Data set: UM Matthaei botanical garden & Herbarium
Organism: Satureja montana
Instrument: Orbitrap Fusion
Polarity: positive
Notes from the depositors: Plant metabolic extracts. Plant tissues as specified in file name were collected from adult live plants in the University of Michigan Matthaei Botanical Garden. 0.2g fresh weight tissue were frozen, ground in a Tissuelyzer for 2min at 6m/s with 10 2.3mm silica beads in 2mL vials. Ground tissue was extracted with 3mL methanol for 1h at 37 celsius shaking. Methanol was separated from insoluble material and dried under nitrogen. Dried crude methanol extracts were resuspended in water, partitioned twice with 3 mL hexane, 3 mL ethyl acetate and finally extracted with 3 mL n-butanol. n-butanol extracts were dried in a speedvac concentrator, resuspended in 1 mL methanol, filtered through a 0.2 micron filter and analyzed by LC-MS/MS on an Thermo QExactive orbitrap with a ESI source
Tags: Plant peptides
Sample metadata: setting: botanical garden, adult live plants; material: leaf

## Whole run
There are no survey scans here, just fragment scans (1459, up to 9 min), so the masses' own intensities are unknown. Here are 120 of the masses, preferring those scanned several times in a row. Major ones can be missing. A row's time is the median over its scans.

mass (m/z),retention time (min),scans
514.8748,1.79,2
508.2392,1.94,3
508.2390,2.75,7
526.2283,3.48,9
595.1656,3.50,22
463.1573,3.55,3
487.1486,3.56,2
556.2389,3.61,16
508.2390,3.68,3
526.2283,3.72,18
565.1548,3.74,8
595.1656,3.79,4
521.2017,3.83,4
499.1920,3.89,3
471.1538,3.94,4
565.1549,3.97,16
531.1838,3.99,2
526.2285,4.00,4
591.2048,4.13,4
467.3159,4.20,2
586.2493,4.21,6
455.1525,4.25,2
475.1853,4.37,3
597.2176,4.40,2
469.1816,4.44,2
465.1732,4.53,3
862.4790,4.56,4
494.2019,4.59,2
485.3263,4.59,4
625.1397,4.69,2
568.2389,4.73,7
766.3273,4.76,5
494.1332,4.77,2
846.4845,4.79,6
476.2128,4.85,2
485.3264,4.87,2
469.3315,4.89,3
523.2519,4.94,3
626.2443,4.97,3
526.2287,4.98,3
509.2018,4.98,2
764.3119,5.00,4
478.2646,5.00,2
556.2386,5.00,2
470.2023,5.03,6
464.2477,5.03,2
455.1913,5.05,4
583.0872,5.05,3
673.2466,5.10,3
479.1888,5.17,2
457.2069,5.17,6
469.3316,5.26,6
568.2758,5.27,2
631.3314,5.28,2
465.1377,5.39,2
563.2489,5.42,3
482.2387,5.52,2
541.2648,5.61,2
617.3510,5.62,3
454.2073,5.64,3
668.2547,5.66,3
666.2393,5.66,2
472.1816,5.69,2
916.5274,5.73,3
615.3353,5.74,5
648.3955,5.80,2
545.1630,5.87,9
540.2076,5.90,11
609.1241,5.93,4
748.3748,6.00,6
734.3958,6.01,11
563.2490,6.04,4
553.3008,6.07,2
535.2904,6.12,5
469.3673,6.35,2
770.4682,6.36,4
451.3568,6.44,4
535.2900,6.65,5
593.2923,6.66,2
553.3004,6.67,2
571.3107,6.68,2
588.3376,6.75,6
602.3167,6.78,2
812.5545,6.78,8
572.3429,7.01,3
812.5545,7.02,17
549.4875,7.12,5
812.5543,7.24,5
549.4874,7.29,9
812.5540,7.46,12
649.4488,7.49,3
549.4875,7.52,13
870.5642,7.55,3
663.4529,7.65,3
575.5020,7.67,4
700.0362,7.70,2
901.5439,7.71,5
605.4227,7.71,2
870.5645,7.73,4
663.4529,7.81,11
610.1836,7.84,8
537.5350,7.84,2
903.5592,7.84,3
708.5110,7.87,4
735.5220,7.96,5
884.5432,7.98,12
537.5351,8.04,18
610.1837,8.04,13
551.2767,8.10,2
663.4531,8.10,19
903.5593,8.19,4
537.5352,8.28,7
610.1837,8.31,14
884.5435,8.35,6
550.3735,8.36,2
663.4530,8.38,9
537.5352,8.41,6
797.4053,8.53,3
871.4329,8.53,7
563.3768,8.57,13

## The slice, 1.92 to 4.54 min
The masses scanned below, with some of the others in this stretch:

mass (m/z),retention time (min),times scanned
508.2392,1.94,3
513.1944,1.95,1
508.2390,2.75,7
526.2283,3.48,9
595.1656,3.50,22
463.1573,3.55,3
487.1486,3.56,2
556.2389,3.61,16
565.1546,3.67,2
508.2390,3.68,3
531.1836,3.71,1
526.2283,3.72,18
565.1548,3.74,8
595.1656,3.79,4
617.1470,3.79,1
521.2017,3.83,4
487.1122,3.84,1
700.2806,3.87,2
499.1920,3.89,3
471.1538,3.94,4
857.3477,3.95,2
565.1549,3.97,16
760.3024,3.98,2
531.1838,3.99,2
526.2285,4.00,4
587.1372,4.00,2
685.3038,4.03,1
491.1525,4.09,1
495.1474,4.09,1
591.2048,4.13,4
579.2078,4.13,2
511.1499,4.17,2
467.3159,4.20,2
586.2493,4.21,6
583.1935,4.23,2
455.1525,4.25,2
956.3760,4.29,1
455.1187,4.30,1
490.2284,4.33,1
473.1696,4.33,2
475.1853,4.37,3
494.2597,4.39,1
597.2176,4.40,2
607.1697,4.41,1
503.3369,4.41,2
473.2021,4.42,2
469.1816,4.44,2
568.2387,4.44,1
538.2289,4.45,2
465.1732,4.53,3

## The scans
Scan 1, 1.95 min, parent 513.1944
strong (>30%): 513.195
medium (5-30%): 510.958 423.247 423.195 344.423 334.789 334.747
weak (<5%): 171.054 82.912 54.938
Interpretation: Composition C22H34NaO12+; not identified further. Another ion of the same compound would help confirm this.

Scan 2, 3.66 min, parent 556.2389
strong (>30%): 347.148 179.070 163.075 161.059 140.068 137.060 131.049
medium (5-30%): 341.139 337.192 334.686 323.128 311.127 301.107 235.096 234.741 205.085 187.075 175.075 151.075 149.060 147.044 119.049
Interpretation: Composition C26H38NO12+; not identified further.
Peaks:
  347.148 C19H23O6+
  301.107 C17H17O5+
  235.096 C13H15O4+
  187.075 C12H11O2+
  179.070 C10H11O3+
  175.075 C11H11O2+
  163.075 C10H11O2+
  161.059 C10H9O2+
  151.075 C9H11O2+
  149.060 C9H9O2+
  147.044 C9H7O2+
  137.060 C8H9O2+
  131.049 C9H7O+
  119.049 C8H7O+

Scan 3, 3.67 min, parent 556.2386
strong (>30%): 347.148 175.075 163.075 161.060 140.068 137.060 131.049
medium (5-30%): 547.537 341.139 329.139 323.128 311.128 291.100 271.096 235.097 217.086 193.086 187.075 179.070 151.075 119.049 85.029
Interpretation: Composition C26H38NO12+; not identified further.
Peaks:
  347.148 C19H23O6+
  329.139 C19H21O5+
  271.096 C16H15O4+
  235.097 C13H15O4+
  217.086 C13H13O3+
  193.086 C11H13O3+
  187.075 C12H11O2+
  179.070 C10H11O3+
  175.075 C11H11O2+
  163.075 C10H11O2+
  161.060 C10H9O2+
  151.075 C9H11O2+
  137.060 C8H9O2+
  131.049 C9H7O+
  119.049 C8H7O+
  85.029 C4H5O2+

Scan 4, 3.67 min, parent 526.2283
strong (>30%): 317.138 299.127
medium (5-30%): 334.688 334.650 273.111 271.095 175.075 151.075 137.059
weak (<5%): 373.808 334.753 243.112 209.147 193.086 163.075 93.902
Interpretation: Tentatively 4,7'-Epoxy-3'-methoxy-4',5,9,9'-lignanetetrol 9'-glucoside, COc1cc(C2Oc3c(O)cc(CCCO)cc3C2COC2OC(CO)C(O)C(O)C2O)ccc1O or a related isomer (C25H32O11, [M+NH4]+). Likely class: 2-arylbenzofuran flavonoids.
Peaks:
  317.138 C18H21O5+
  299.127 C18H19O4+
  273.111 C16H17O4+
  175.075 C11H11O2+
  151.075 C9H11O2+
  137.059 C8H9O2+
Chance of each structure for C25H32O11 [M+NH4]+:
  4,7'-Epoxy-3'-methoxy-4',5,9,9'-lignanetetrol 9'-glucoside, COc1cc(C2Oc3c(O)cc(CCCO)cc3C2COC2OC(CO)C(O)C(O)C2O)ccc1O, p=0.28
  Massonianoside D, COc1cc(C2Oc3c(O)cc(CCCO)cc3C2CO)ccc1OC1OC(CO)C(O)C(O)C1O, p=0.04
  not listed, p=0.68

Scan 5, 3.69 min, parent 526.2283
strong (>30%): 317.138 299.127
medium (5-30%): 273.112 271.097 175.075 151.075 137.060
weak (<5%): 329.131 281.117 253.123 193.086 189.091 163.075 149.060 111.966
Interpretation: Tentatively 4,7'-Epoxy-3'-methoxy-4',5,9,9'-lignanetetrol 9'-glucoside, COc1cc(C2Oc3c(O)cc(CCCO)cc3C2COC2OC(CO)C(O)C(O)C2O)ccc1O or a related isomer (C25H32O11, [M+NH4]+). Likely class: 2-arylbenzofuran flavonoids.
Peaks:
  317.138 C18H21O5+
  299.127 C18H19O4+
  273.112 C16H17O4+
  271.097 C16H15O4+
  175.075 C11H11O2+
  151.075 C9H11O2+
  137.060 C8H9O2+
Chance of each structure for C25H32O11 [M+NH4]+:
  4,7'-Epoxy-3'-methoxy-4',5,9,9'-lignanetetrol 9'-glucoside, COc1cc(C2Oc3c(O)cc(CCCO)cc3C2COC2OC(CO)C(O)C(O)C2O)ccc1O, p=0.28
  Massonianoside D, COc1cc(C2Oc3c(O)cc(CCCO)cc3C2CO)ccc1OC1OC(CO)C(O)C(O)C1O, p=0.04
  not listed, p=0.68

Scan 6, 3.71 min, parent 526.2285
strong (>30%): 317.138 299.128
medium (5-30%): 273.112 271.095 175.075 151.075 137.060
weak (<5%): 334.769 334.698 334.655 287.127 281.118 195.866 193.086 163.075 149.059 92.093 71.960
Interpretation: Tentatively 4,7'-Epoxy-3'-methoxy-4',5,9,9'-lignanetetrol 9'-glucoside, COc1cc(C2Oc3c(O)cc(CCCO)cc3C2COC2OC(CO)C(O)C(O)C2O)ccc1O or a related isomer (C25H32O11, [M+NH4]+). Likely class: 2-arylbenzofuran flavonoids.
Peaks:
  317.138 C18H21O5+
  299.128 C18H19O4+
  273.112 C16H17O4+
  271.095 C16H15O4+
  175.075 C11H11O2+
  151.075 C9H11O2+
  149.059 C9H9O2+
  137.060 C8H9O2+
Chance of each structure for C25H32O11 [M+NH4]+:
  4,7'-Epoxy-3'-methoxy-4',5,9,9'-lignanetetrol 9'-glucoside, COc1cc(C2Oc3c(O)cc(CCCO)cc3C2COC2OC(CO)C(O)C(O)C2O)ccc1O, p=0.28
  Massonianoside D, COc1cc(C2Oc3c(O)cc(CCCO)cc3C2CO)ccc1OC1OC(CO)C(O)C(O)C1O, p=0.04
  not listed, p=0.68

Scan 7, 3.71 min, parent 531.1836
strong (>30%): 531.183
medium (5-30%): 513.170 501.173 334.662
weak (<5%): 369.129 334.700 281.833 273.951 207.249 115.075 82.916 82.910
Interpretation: Elutes with scan 4, and the two masses fit one molecule, C25H32O11, as [M+NH4]+ there and [M+Na]+ here. That would make the ion C25H32NaO11+.

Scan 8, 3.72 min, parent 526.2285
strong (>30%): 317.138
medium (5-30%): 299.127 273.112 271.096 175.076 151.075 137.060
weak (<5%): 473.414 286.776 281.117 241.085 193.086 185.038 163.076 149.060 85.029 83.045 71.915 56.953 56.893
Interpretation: Tentatively 4,7'-Epoxy-3'-methoxy-4',5,9,9'-lignanetetrol 9'-glucoside, COc1cc(C2Oc3c(O)cc(CCCO)cc3C2COC2OC(CO)C(O)C(O)C2O)ccc1O or a related isomer (C25H32O11, [M+NH4]+). Likely class: 2-arylbenzofuran flavonoids.
Peaks:
  317.138 C18H21O5+
  299.127 C18H19O4+
  273.112 C16H17O4+
  271.096 C16H15O4+
  175.076 C11H11O2+
  151.075 C9H11O2+
  137.060 C8H9O2+
Chance of each structure for C25H32O11 [M+NH4]+:
  4,7'-Epoxy-3'-methoxy-4',5,9,9'-lignanetetrol 9'-glucoside, COc1cc(C2Oc3c(O)cc(CCCO)cc3C2COC2OC(CO)C(O)C(O)C2O)ccc1O, p=0.28
  Massonianoside D, COc1cc(C2Oc3c(O)cc(CCCO)cc3C2CO)ccc1OC1OC(CO)C(O)C(O)C1O, p=0.04
  not listed, p=0.68

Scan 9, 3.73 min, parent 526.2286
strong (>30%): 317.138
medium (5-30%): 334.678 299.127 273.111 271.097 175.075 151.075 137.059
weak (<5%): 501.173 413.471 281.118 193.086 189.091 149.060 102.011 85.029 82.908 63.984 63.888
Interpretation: Tentatively 4,7'-Epoxy-3'-methoxy-4',5,9,9'-lignanetetrol 9'-glucoside, COc1cc(C2Oc3c(O)cc(CCCO)cc3C2COC2OC(CO)C(O)C(O)C2O)ccc1O or a related isomer (C25H32O11, [M+NH4]+). Likely class: 2-arylbenzofuran flavonoids.
Peaks:
  317.138 C18H21O5+
  299.127 C18H19O4+
  273.111 C16H17O4+
  271.097 C16H15O4+
  175.075 C11H11O2+
  151.075 C9H11O2+
  137.059 C8H9O2+
Chance of each structure for C25H32O11 [M+NH4]+:
  4,7'-Epoxy-3'-methoxy-4',5,9,9'-lignanetetrol 9'-glucoside, COc1cc(C2Oc3c(O)cc(CCCO)cc3C2COC2OC(CO)C(O)C(O)C2O)ccc1O, p=0.28
  Massonianoside D, COc1cc(C2Oc3c(O)cc(CCCO)cc3C2CO)ccc1OC1OC(CO)C(O)C(O)C1O, p=0.04
  not listed, p=0.68

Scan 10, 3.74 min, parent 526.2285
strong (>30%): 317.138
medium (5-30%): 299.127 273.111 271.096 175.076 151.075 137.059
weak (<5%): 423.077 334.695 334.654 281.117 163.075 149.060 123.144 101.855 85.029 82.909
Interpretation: Tentatively 4,7'-Epoxy-3'-methoxy-4',5,9,9'-lignanetetrol 9'-glucoside, COc1cc(C2Oc3c(O)cc(CCCO)cc3C2COC2OC(CO)C(O)C(O)C2O)ccc1O or a related isomer (C25H32O11, [M+NH4]+). Likely class: 2-arylbenzofuran flavonoids.
Peaks:
  317.138 C18H21O5+
  299.127 C18H19O4+
  273.111 C16H17O4+
  271.096 C16H15O4+
  175.076 C11H11O2+
  151.075 C9H11O2+
  137.059 C8H9O2+
Chance of each structure for C25H32O11 [M+NH4]+:
  4,7'-Epoxy-3'-methoxy-4',5,9,9'-lignanetetrol 9'-glucoside, COc1cc(C2Oc3c(O)cc(CCCO)cc3C2COC2OC(CO)C(O)C(O)C2O)ccc1O, p=0.28
  Massonianoside D, COc1cc(C2Oc3c(O)cc(CCCO)cc3C2CO)ccc1OC1OC(CO)C(O)C(O)C1O, p=0.04
  not listed, p=0.68

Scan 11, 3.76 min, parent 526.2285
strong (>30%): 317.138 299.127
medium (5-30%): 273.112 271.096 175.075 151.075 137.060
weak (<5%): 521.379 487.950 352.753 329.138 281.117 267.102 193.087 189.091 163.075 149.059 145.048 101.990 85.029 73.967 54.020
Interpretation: Tentatively 4,7'-Epoxy-3'-methoxy-4',5,9,9'-lignanetetrol 9'-glucoside, COc1cc(C2Oc3c(O)cc(CCCO)cc3C2COC2OC(CO)C(O)C(O)C2O)ccc1O or a related isomer (C25H32O11, [M+NH4]+). Likely class: 2-arylbenzofuran flavonoids.
Peaks:
  317.138 C18H21O5+
  299.127 C18H19O4+
  273.112 C16H17O4+
  271.096 C16H15O4+
  175.075 C11H11O2+
  151.075 C9H11O2+
  149.059 C9H9O2+
  137.060 C8H9O2+
Chance of each structure for C25H32O11 [M+NH4]+:
  4,7'-Epoxy-3'-methoxy-4',5,9,9'-lignanetetrol 9'-glucoside, COc1cc(C2Oc3c(O)cc(CCCO)cc3C2COC2OC(CO)C(O)C(O)C2O)ccc1O, p=0.28
  Massonianoside D, COc1cc(C2Oc3c(O)cc(CCCO)cc3C2CO)ccc1OC1OC(CO)C(O)C(O)C1O, p=0.04
  not listed, p=0.68

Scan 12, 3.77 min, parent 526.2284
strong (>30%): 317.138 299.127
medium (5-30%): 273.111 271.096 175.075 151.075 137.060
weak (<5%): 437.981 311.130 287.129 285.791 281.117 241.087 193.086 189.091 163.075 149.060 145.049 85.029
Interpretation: Tentatively 4,7'-Epoxy-3'-methoxy-4',5,9,9'-lignanetetrol 9'-glucoside, COc1cc(C2Oc3c(O)cc(CCCO)cc3C2COC2OC(CO)C(O)C(O)C2O)ccc1O or a related isomer (C25H32O11, [M+NH4]+). Likely class: 2-arylbenzofuran flavonoids.
Peaks:
  317.138 C18H21O5+
  299.127 C18H19O4+
  273.111 C16H17O4+
  271.096 C16H15O4+
  175.075 C11H11O2+
  151.075 C9H11O2+
  137.060 C8H9O2+
Chance of each structure for C25H32O11 [M+NH4]+:
  4,7'-Epoxy-3'-methoxy-4',5,9,9'-lignanetetrol 9'-glucoside, COc1cc(C2Oc3c(O)cc(CCCO)cc3C2COC2OC(CO)C(O)C(O)C2O)ccc1O, p=0.28
  Massonianoside D, COc1cc(C2Oc3c(O)cc(CCCO)cc3C2CO)ccc1OC1OC(CO)C(O)C(O)C1O, p=0.04
  not listed, p=0.68

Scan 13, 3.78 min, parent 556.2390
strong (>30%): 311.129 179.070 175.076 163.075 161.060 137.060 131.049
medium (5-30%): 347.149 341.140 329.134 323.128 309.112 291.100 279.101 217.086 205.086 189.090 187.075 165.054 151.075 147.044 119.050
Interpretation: Tentatively COc1cc(C(OC2OC(CO)C(O)C(O)C2O)C(CO)Oc2ccc(C=CCO)cc2OC)ccc1O or a related isomer (C26H34O12, [M+NH4]+).
Peaks:
  347.149 C19H23O6+
  291.100 C19H15O3+
  279.101 C18H15O3+
  217.086 C13H13O3+
  205.086 C12H13O3+
  189.090 C12H13O2+
  187.075 C12H11O2+
  179.070 C10H11O3+
  175.076 C11H11O2+
  165.054 C9H9O3+
  163.075 C10H11O2+
  161.060 C10H9O2+
  151.075 C9H11O2+
  147.044 C9H7O2+
  137.060 C8H9O2+
  131.049 C9H7O+
  119.050 C8H7O+

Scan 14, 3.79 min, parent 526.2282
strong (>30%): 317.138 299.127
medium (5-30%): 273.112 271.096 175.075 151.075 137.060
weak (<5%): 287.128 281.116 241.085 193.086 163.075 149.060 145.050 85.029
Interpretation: Tentatively 4,7'-Epoxy-3'-methoxy-4',5,9,9'-lignanetetrol 9'-glucoside, COc1cc(C2Oc3c(O)cc(CCCO)cc3C2COC2OC(CO)C(O)C(O)C2O)ccc1O or a related isomer (C25H32O11, [M+NH4]+). Likely class: 2-arylbenzofuran flavonoids.
Peaks:
  317.138 C18H21O5+
  299.127 C18H19O4+
  273.112 C16H17O4+
  271.096 C16H15O4+
  175.075 C11H11O2+
  151.075 C9H11O2+
  137.060 C8H9O2+
Chance of each structure for C25H32O11 [M+NH4]+:
  4,7'-Epoxy-3'-methoxy-4',5,9,9'-lignanetetrol 9'-glucoside, COc1cc(C2Oc3c(O)cc(CCCO)cc3C2COC2OC(CO)C(O)C(O)C2O)ccc1O, p=0.28
  Massonianoside D, COc1cc(C2Oc3c(O)cc(CCCO)cc3C2CO)ccc1OC1OC(CO)C(O)C(O)C1O, p=0.04
  not listed, p=0.68

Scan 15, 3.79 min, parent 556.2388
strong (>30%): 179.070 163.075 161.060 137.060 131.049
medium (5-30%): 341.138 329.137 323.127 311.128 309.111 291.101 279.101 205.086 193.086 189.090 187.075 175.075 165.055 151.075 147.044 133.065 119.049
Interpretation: Tentatively COc1cc(C(OC2OC(CO)C(O)C(O)C2O)C(CO)Oc2ccc(C=CCO)cc2OC)ccc1O or a related isomer (C26H34O12, [M+NH4]+).
Peaks:
  329.137 C19H21O5+
  291.101 C19H15O3+
  279.101 C18H15O3+
  205.086 C12H13O3+
  193.086 C11H13O3+
  189.090 C12H13O2+
  187.075 C12H11O2+
  179.070 C10H11O3+
  175.075 C11H11O2+
  165.055 C9H9O3+
  163.075 C10H11O2+
  161.060 C10H9O2+
  151.075 C9H11O2+
  147.044 C9H7O2+
  137.060 C8H9O2+
  133.065 C9H9O+
  131.049 C9H7O+
  119.049 C8H7O+

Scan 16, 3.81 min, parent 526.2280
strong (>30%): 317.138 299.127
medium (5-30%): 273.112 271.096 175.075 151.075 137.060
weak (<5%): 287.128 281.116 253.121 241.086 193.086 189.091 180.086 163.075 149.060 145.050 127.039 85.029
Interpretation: Tentatively 4,7'-Epoxy-3'-methoxy-4',5,9,9'-lignanetetrol 9'-glucoside, COc1cc(C2Oc3c(O)cc(CCCO)cc3C2COC2OC(CO)C(O)C(O)C2O)ccc1O or a related isomer (C25H32O11, [M+NH4]+). Likely class: 2-arylbenzofuran flavonoids.
Peaks:
  317.138 C18H21O5+
  299.127 C18H19O4+
  273.112 C16H17O4+
  271.096 C16H15O4+
  175.075 C11H11O2+
  151.075 C9H11O2+
  137.060 C8H9O2+
Chance of each structure for C25H32O11 [M+NH4]+:
  4,7'-Epoxy-3'-methoxy-4',5,9,9'-lignanetetrol 9'-glucoside, COc1cc(C2Oc3c(O)cc(CCCO)cc3C2COC2OC(CO)C(O)C(O)C2O)ccc1O, p=0.28
  Massonianoside D, COc1cc(C2Oc3c(O)cc(CCCO)cc3C2CO)ccc1OC1OC(CO)C(O)C(O)C1O, p=0.04
  not listed, p=0.68

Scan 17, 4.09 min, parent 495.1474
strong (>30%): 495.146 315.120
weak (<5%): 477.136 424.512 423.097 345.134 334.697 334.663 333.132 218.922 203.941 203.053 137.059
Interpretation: Ion formula probably C21H28NaO12+.
Peaks:
  495.146 C21H28NaO12+ precursor
  477.136 C21H26NaO11+
  345.134 C19H21O6+
  315.120 C16H20NaO5+
  203.053 C6H12NaO6+
  137.059 C8H9O2+

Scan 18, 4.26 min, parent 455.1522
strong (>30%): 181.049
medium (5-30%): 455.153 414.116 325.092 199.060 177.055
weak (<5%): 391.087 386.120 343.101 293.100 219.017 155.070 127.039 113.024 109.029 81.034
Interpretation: Tentative formulas, best first: C19H28NaO11+, score 0.60; C16H27N2O13+, score 0.12. If right, neutral C19H28O11, [M+Na]+. Under C19H28NaO11+: peaks explained: 325.092 C15H17O8+, 199.060 C9H11O5+, 181.049 C9H9O4+, 177.055 C10H9O3+, 113.024 C5H5O3+.

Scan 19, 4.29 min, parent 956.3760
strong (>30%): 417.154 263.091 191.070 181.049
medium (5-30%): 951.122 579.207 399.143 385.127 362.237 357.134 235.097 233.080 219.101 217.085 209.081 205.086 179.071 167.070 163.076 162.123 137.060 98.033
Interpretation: Ion C44H62NO22+, likely [M+NH4]+ of C44H58O22; structure open. Likely class: Lignan glycosides.
Peaks:
  579.207 C28H35O13+
  417.154 C22H25O8+
  399.143 C22H23O7+
  385.127 C21H21O7+
  357.134 C20H21O6+
  263.091 C14H15O5+
  235.097 C13H15O4+
  233.080 C13H13O4+
  219.101 C13H15O3+
  217.085 C13H13O3+
  209.081 C11H13O4+
  205.086 C12H13O3+
  191.070 C11H11O3+
  179.071 C10H11O3+
  167.070 C9H11O3+
  163.076 C10H11O2+
  137.060 C8H9O2+

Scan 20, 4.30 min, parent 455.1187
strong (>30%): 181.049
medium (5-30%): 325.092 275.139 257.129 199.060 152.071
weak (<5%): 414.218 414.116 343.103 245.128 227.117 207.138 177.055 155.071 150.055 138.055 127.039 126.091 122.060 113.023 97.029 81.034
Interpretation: Ion C20H23O12+, likely [M+H]+ of C20H22O12; structure open. Likely class: Tannins.
Peaks:
  325.092 C15H17O8+
  199.060 C9H11O5+
  181.049 C9H9O4+
Chance of each structure for C20H22O12 [M+H]+:
  COc1cc(C(=O)OCC2OC(Oc3coccc3=O)C(O)C(O)C2O)cc(OC)c1O, p=0.41
  not listed, p=0.59

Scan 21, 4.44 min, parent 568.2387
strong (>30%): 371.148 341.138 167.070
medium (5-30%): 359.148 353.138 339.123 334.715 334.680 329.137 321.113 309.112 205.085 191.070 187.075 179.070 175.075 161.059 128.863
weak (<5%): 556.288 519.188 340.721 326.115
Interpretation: Tentatively Scorzonoside, COc1cc(C2Oc3c(OC)cc(C=CCO)cc3C2CO)cc(OC)c1OC1OC(CO)C(O)C(O)C1O or a related isomer (C27H34O12, [M+NH4]+). Likely class: 2-arylbenzofuran flavonoids.
Peaks:
  519.188 C26H31O11+
  371.148 C21H23O6+
  359.148 C20H23O6+
  341.138 C20H21O5+
  329.137 C19H21O5+
  309.112 C19H17O4+
  205.085 C12H13O3+
  191.070 C11H11O3+
  187.075 C12H11O2+
  179.070 C10H11O3+
  175.075 C11H11O2+
  167.070 C9H11O3+
  161.059 C10H9O2+
Chance of each structure for C27H34O12 [M+NH4]+:
  Scorzonoside, COc1cc(C2Oc3c(OC)cc(C=CCO)cc3C2CO)cc(OC)c1OC1OC(CO)C(O)C(O)C1O, p=0.13
  COc1cc(C2Oc3c(OC)cc(C=CCO)cc3C2COC2OC(CO)C(O)C(O)C2O)cc(OC)c1O, p=0.04
  not listed, p=0.83

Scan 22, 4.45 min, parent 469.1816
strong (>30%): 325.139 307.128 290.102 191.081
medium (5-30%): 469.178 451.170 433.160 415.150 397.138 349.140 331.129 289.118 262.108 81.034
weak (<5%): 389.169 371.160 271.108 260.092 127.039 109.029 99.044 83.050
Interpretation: Ion formula probably C21H29N2O10+. A better scan would help confirm this.
Peaks:
  469.178 C21H29N2O10+ precursor
  451.170 C21H27N2O9+
  433.160 C21H25N2O8+
  415.150 C21H23N2O7+
  397.138 C21H21N2O6+
  349.140 C17H21N2O6+
  331.129 C17H19N2O5+
  325.139 C15H21N2O6+
  307.128 C15H19N2O5+
  290.102 C15H16NO5+
  289.118 C15H17N2O4+
  262.108 C14H16NO4+
  260.092 C14H14NO4+
  191.081 C10H11N2O2+
  83.050 C5H7O+
  81.034 C5H5O+

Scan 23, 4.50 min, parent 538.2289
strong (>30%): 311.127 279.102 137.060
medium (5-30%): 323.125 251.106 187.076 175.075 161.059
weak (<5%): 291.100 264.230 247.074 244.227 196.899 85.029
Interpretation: Tentatively Dehydrodiconiferyl alcohol 4-O-beta-D-glucopyranoside, COc1cc(C2Oc3c(OC)cc(C=CCO)cc3C2CO)ccc1OC1OC(CO)C(O)C(O)C1O or a related isomer (C26H32O11, [M+NH4]+). Likely class: 2-arylbenzofuran flavonoids.
Peaks:
  311.127 C19H19O4+
  279.102 C18H15O3+
  251.106 C17H15O2+
  187.076 C12H11O2+
  175.075 C11H11O2+
  161.059 C10H9O2+
  137.060 C8H9O2+

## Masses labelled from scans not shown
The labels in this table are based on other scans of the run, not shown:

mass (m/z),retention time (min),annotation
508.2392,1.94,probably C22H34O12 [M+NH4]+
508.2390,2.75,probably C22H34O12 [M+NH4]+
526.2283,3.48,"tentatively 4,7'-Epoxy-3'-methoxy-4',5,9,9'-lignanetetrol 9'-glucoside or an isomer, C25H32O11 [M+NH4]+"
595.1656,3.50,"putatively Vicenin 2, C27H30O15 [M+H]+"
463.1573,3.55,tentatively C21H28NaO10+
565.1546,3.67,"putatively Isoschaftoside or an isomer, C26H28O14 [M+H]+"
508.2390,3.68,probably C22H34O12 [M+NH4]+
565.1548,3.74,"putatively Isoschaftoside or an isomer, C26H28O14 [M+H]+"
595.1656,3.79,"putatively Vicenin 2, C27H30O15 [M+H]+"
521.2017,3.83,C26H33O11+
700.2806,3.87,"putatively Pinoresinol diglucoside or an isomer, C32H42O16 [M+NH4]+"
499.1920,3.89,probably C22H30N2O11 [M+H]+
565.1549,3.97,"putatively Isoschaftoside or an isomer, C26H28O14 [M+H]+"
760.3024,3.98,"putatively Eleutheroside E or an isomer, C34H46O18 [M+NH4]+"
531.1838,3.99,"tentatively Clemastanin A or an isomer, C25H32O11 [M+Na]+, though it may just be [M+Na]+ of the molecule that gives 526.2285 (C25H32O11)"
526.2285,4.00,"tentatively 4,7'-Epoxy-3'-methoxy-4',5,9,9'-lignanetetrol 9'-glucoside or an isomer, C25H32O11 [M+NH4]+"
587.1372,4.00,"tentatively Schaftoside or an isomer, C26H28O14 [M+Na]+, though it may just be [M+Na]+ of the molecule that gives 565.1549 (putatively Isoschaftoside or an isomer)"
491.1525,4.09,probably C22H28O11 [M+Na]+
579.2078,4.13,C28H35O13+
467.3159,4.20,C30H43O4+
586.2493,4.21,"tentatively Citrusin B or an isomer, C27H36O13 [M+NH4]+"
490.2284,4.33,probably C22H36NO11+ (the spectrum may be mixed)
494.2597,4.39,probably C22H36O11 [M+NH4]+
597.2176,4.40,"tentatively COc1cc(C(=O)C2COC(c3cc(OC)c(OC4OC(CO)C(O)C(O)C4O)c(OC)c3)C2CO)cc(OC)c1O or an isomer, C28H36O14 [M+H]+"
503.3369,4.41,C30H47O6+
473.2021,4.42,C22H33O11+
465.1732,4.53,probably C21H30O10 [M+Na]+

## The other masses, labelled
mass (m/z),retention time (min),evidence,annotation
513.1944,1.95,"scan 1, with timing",probably [M+Na]+ of the molecule that gives 508.2392 (C22H34O12)
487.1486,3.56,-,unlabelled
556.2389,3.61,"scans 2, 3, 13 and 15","tentatively COc1cc(C(OC2OC(CO)C(O)C(O)C2O)C(CO)Oc2ccc(C=CCO)cc2OC)ccc1O or an isomer, C26H34O12 [M+NH4]+"
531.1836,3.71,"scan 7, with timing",probably [M+Na]+ of the molecule that gives 526.2283 (C25H32O11)
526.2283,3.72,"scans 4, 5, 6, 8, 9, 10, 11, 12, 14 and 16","tentatively 4,7'-Epoxy-3'-methoxy-4',5,9,9'-lignanetetrol 9'-glucoside or an isomer, C25H32O11 [M+NH4]+"
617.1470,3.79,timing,probably [M+Na]+ of the molecule that gives 595.1656 (putatively Vicenin 2)
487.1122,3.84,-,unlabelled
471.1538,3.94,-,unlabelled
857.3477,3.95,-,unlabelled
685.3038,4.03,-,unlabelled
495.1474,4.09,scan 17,tentatively C21H28NaO12+
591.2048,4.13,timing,probably [M+Na]+ of the molecule that gives 586.2493 (tentatively Citrusin B or an isomer)
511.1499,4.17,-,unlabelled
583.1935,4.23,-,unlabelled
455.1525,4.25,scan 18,unlabelled
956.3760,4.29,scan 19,probably C44H58O22 [M+NH4]+
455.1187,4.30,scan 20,probably C20H22O12 [M+H]+
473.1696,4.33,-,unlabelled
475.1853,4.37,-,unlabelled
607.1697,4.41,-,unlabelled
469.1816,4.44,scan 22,tentatively C21H29N2O10+
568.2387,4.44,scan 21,"tentatively Scorzonoside or an isomer, C27H34O12 [M+NH4]+"
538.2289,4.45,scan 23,"tentatively Dehydrodiconiferyl alcohol 4-O-beta-D-glucopyranoside or an isomer, C26H32O11 [M+NH4]+"

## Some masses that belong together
- At 1.94 min, 2 masses probably come from one molecule, C22H34O12: 508.2392 [M+NH4]+ and 513.1944 [M+Na]+.
- At 3.72 min, 2 masses probably come from one molecule, tentatively 4,7'-Epoxy-3'-methoxy-4',5,9,9'-lignanetetrol 9'-glucoside or an isomer (C25H32O11): 526.2283 [M+NH4]+ and 531.1836 [M+Na]+.
- At 3.79 min, 2 masses probably come from one molecule, putatively Vicenin 2 (C27H30O15): 595.1656 [M+H]+ and 617.1470 [M+Na]+.
- At 4.21 min, 2 masses probably come from one molecule, tentatively Citrusin B or an isomer (C27H36O13): 586.2493 [M+NH4]+ and 591.2048 [M+Na]+.